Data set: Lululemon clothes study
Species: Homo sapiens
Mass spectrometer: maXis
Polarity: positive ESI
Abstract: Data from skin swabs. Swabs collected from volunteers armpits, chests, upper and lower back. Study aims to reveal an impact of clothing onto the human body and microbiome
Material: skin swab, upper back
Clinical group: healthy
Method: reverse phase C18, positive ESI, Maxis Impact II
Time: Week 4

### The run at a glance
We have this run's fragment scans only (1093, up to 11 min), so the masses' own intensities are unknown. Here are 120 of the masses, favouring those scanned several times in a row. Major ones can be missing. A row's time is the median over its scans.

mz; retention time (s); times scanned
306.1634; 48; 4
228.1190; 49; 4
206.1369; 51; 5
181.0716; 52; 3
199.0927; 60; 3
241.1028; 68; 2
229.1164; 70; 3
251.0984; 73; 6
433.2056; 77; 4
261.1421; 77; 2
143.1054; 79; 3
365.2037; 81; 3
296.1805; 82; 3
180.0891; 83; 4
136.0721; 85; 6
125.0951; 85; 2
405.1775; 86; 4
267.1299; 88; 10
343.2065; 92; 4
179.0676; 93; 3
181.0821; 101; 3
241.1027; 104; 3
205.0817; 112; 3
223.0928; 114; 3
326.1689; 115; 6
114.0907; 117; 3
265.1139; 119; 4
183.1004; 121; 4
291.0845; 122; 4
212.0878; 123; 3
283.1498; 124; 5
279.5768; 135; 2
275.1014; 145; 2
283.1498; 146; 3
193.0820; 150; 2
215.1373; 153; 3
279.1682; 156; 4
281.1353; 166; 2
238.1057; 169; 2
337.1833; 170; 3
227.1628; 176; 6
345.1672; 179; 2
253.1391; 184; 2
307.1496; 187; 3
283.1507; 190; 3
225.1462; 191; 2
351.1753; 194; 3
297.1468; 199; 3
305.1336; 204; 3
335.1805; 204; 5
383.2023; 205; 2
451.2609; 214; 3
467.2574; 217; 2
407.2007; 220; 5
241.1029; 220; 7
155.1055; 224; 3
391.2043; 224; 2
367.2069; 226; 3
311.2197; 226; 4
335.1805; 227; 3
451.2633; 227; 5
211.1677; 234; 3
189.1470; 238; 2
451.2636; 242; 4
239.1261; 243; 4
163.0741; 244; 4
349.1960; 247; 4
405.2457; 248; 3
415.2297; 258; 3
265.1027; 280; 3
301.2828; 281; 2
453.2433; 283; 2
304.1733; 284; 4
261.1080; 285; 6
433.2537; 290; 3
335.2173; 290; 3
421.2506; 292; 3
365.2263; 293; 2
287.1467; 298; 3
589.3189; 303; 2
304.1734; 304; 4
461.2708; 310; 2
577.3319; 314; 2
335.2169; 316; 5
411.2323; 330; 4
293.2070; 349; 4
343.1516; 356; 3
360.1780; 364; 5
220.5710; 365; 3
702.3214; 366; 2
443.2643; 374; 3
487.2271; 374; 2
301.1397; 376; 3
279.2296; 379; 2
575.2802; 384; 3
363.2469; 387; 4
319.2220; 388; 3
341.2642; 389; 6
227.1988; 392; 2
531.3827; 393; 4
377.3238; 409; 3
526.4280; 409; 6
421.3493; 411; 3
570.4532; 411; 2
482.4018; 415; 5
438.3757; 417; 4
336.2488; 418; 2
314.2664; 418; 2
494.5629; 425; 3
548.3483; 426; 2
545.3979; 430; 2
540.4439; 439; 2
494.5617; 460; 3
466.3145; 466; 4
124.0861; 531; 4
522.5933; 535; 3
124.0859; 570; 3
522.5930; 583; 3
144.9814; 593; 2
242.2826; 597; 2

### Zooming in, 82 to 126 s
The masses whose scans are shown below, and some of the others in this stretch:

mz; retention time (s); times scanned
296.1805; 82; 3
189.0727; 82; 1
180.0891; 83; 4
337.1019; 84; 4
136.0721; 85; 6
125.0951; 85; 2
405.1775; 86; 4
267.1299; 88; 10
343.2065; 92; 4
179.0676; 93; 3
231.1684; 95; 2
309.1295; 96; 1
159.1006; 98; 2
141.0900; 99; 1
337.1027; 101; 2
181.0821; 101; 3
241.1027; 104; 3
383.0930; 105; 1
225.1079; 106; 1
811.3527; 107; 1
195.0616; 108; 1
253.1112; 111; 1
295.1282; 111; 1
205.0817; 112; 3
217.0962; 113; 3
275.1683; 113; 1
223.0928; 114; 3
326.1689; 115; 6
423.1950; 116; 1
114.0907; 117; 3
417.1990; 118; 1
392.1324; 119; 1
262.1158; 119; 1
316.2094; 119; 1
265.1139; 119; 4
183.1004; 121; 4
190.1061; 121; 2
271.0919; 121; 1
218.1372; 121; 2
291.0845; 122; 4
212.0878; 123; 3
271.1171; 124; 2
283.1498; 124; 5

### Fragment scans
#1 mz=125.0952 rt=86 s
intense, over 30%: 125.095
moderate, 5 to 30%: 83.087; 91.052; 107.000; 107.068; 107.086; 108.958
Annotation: Ion formula probably C8H13O+.
Structure candidates for C8H12O [M+H]+, most likely first:
  3-methyl-4-methylidenehex-5-en-2-one, C=CC(=C)C(C)C(C)=O: 0.20
  3-prop-1-en-2-ylpent-3-en-2-one, C=C(C)C(=CC)C(C)=O: 0.05
  1-(3-methylcyclopent-3-en-1-yl)ethanone, CC(=O)C1CC=C(C)C1: 0.04
  other: 0.71
Peak formulas, by exact mass:
  83.087 = C6H11+ (loss of C2H2O)
  91.052 = C7H7+
  107.086 = C8H11+ (loss of H2O)
  125.095 = C8H13O+ precursor

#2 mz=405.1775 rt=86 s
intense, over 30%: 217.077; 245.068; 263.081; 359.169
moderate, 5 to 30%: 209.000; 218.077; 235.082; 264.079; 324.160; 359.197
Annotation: Candidate ion formulas, none certain: C19H25N4O6+, score 0.22.

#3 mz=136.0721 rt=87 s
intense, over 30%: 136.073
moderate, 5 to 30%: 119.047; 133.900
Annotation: Ion formula probably C6H11NNaO+. A better scan would help confirm this.

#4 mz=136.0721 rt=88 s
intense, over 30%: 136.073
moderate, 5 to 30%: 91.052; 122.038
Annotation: Ion formula probably C6H11NNaO+. A better scan would help confirm this.

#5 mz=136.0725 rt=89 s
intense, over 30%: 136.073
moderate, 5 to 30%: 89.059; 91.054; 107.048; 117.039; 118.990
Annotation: Ion formula probably C3H10N3O3+. A better scan would help confirm this.

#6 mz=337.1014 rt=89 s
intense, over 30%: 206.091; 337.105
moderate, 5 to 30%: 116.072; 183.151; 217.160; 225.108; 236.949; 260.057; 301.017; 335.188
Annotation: Low-mass fragments fit 116.072 C5H10NO2+.

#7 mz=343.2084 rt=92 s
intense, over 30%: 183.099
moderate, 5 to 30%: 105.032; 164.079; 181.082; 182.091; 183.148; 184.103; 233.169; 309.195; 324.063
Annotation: Ion formula C16H32NaO6+; adduct and structure open. A better scan would help confirm this.
Peak formulas, by exact mass:
  181.082 = C8H14NaO3+
  183.099 = C8H16NaO3+

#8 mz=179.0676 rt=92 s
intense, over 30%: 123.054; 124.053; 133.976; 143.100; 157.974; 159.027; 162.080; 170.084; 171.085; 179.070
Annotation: Ion formula probably C8H12NaO3+. This ion alone may not settle the call. Much of the strong signal is not assigned to this ion.

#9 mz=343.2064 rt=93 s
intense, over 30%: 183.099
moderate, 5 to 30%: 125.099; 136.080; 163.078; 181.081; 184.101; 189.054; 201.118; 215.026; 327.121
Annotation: Ion formula probably C16H32NaO6+. A better scan would help confirm this. Much of the strong signal is not assigned to this ion.

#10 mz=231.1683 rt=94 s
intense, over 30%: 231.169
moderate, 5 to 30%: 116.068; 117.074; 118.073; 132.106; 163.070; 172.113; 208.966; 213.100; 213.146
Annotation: Ion formula probably C11H23N2O3+. A better scan would help confirm this.

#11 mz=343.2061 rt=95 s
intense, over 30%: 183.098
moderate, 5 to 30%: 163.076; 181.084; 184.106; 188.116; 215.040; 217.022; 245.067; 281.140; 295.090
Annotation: Ion formula probably C16H32NaO6+. A better scan would help confirm this.
Peak formulas, by exact mass:
  163.076 = C10H11O2+
  183.098 = C8H16NaO3+

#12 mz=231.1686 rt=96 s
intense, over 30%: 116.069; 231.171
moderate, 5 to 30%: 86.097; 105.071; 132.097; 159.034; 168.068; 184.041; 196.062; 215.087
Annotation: Ion formula probably C11H23N2O3+. A better scan would help confirm this.

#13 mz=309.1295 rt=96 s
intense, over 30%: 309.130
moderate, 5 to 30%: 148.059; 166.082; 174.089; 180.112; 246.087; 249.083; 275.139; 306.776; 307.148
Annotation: Ion formula probably C14H22NaO6+. This ion alone may not settle the call.

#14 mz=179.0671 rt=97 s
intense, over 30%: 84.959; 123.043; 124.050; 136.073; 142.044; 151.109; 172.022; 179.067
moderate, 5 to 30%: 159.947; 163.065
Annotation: Ion formula probably C8H12NaO3+. This ion alone may not settle the call.

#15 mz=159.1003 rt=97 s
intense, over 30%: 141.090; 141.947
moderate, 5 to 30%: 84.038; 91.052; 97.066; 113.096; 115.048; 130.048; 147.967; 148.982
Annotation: Ion formula probably C8H15O3+. Much of the strong signal is not assigned to this ion.

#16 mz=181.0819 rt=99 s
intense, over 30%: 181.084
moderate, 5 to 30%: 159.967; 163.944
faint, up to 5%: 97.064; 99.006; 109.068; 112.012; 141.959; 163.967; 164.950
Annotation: Ion formula probably C8H14NaO3+. This ion alone may not settle the call.

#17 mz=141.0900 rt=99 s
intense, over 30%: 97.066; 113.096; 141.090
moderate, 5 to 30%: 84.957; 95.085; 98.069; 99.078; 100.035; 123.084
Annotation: Ion formula C8H13O2+; adduct and structure open. A better scan would help confirm this.
Peak formulas, by exact mass:
  95.085 = C7H11+ (loss of CH2O2)
  97.066 = C6H9O+ (loss of C2H4O)
  113.096 = C7H13O+ (loss of CO)
  141.090 = C8H13O2+ precursor

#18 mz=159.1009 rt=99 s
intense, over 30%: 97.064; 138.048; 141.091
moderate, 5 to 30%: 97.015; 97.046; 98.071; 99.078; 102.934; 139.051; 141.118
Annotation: Ion formula probably C8H15O3+. Much of the strong signal is not assigned to this ion.

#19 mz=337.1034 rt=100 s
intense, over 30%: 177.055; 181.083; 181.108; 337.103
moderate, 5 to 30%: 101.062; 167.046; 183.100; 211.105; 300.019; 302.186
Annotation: Ion formula probably C18H18NaO5+. This ion alone may not settle the call.

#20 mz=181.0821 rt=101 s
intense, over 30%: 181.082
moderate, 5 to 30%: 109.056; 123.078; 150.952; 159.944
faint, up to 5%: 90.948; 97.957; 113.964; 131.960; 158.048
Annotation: Ion formula C8H14NaO3+; adduct and structure open. This ion alone may not settle the call.

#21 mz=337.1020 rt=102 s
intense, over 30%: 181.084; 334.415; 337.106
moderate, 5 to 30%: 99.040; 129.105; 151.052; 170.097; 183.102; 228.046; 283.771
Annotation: Ion formula probably C18H18NaO5+. This ion alone may not settle the call.

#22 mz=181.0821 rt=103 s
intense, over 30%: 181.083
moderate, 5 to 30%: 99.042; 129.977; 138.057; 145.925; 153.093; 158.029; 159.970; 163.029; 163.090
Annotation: Ion formula probably C8H14NaO3+. This ion alone may not settle the call.

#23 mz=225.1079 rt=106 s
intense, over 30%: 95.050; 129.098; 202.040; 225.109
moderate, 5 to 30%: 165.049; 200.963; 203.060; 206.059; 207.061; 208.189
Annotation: Unassigned.

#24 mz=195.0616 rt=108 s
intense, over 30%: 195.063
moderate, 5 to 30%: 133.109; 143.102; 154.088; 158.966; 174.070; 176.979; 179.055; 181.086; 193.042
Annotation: Ion formula probably C8H12NaO4+. A better scan would help confirm this.

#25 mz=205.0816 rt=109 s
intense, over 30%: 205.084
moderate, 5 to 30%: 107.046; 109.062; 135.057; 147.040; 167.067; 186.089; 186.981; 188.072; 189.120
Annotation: Ion formula probably C10H14NaO3+. This ion alone may not settle the call.

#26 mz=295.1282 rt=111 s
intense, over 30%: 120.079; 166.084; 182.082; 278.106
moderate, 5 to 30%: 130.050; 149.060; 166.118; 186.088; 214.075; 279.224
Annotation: Candidate ion formulas, none certain: C14H19N2O5+, score 0.50. Precursor loses C5H7NO3 to 166.084.

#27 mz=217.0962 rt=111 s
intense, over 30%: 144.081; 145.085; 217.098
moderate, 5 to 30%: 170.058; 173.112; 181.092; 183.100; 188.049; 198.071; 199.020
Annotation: Ion formula probably C12H13N2O2+. Much of the strong signal is not assigned to this ion.

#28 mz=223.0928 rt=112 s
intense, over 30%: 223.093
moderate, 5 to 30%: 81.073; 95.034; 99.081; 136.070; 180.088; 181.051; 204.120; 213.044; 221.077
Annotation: Ion formula probably C10H16NaO4+. This ion alone may not settle the call.

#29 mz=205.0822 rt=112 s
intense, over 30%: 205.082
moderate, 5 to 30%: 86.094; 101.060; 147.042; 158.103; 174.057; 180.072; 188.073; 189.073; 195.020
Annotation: Ion formula C10H14NaO3+; adduct and structure open. This ion alone may not settle the call.

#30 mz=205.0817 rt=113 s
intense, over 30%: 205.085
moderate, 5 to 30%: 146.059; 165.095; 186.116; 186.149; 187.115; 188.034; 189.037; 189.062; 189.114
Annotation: Ion formula probably C10H14NaO3+. This ion alone may not settle the call. Much of the strong signal is not assigned to this ion.

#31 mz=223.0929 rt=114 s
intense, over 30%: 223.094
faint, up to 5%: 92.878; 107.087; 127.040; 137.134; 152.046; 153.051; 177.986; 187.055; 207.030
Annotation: Ion formula probably C10H16NaO4+. A better scan would help confirm this.

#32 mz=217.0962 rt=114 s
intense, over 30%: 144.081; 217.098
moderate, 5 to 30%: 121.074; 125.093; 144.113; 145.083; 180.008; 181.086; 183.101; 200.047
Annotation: Ion formula probably C12H13N2O2+. Likely class: Indoles and derivatives.
Peak formulas, by exact mass:
  144.081 = C10H10N+ (loss of C2H3NO2)
  217.098 = C12H13N2O2+ precursor

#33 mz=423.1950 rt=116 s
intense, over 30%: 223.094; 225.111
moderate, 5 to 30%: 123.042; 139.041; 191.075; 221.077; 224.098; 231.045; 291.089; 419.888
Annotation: Ion formula probably C20H32NaO8+. A better scan would help confirm this.
Peak formulas, by exact mass:
  123.042 = C5H8NaO2+
  139.041 = C7H7O3+
  221.077 = C10H14NaO4+
  223.094 = C10H16NaO4+

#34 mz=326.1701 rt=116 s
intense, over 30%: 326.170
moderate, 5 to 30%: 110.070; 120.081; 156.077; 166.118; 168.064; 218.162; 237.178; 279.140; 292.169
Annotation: Ion formula probably C15H24N3O5+. A better scan would help confirm this.

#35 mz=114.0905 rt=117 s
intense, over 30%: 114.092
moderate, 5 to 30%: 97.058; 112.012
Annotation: Ion formula probably C6H12NO+. A better scan would help confirm this.

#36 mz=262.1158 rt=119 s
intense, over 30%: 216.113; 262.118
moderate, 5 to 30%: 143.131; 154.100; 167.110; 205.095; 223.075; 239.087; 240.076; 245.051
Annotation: Ion formula probably C13H16N3O3+. A better scan would help confirm this. Much of the strong signal is not assigned to this ion.

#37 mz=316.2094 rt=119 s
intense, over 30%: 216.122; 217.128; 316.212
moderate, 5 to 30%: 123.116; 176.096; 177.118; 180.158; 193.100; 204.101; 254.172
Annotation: Ion formula probably C16H30NO5+. A better scan would help confirm this. Much of the strong signal is not assigned to this ion.

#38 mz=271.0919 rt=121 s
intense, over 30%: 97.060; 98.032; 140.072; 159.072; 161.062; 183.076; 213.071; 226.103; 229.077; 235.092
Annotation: Ion formula probably C11H15N2O6+. A better scan would help confirm this.

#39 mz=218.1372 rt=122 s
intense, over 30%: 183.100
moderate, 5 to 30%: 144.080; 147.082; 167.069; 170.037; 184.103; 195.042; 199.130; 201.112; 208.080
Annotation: Ion formula C10H20NO4+; adduct and structure open. Much of the strong signal is not assigned to this ion.

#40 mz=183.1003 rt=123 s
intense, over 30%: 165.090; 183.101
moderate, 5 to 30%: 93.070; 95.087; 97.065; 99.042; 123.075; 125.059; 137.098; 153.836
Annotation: Ion formula C10H15O3+; adduct and structure open. A better scan would help confirm this.

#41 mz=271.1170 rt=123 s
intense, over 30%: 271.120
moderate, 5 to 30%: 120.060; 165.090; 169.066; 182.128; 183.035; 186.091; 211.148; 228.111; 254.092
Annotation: Candidate ion formulas, none certain: C12H16N4NaO2+, score 0.09. Precursor loses NH3 to 254.092, HNCO to 228.111.

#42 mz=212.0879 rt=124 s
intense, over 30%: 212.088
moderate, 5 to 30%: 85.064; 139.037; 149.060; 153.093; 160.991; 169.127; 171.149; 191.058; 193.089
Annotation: Ion formula C8H15NNaO4+; adduct and structure open. This ion alone may not settle the call.

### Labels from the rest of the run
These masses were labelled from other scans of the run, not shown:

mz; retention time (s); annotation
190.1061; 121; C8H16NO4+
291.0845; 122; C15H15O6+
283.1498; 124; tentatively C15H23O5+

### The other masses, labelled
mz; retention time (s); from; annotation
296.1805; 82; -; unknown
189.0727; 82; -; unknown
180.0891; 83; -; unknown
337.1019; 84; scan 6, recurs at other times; unknown (perhaps background, or a peak's tail)
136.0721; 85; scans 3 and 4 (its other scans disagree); tentatively C6H11NNaO+
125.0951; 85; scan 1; tentatively C8H13O+
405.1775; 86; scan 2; unknown
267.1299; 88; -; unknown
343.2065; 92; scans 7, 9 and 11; probably C16H32NaO6+
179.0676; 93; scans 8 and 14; tentatively C8H12NaO3+ (the spectrum may be mixed)
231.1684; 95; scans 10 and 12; tentatively C11H23N2O3+
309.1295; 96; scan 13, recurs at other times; tentatively C14H22NaO6+ (perhaps background, or a peak's tail)
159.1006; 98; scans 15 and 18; tentatively C8H15O3+ (the spectrum may be mixed)
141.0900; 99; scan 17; probably C8H13O2+
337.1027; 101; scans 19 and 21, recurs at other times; tentatively C18H18NaO5+ (perhaps background, or a peak's tail)
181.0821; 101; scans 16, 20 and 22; tentatively C8H14NaO3+
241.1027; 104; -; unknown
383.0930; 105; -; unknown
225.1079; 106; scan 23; unknown
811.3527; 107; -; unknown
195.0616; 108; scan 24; tentatively C8H12NaO4+
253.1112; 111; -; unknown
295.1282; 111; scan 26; unknown
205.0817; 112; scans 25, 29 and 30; tentatively C10H14NaO3+
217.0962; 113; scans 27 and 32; tentatively C12H13N2O2+ (the spectrum may be mixed)
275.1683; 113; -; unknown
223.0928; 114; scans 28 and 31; tentatively C10H16NaO4+
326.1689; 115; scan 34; tentatively C15H24N3O5+
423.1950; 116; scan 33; tentatively C20H32NaO8+
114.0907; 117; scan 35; tentatively C6H12NO+
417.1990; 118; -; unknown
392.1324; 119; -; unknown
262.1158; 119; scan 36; tentatively C13H16N3O3+ (the spectrum may be mixed)
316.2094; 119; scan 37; tentatively C16H30NO5+ (the spectrum may be mixed)
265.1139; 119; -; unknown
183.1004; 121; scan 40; probably C10H15O3+
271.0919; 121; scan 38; tentatively C11H15N2O6+
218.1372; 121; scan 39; probably C10H20NO4+ (the spectrum may be mixed)
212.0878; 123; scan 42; probably C8H15NNaO4+
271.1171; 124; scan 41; unknown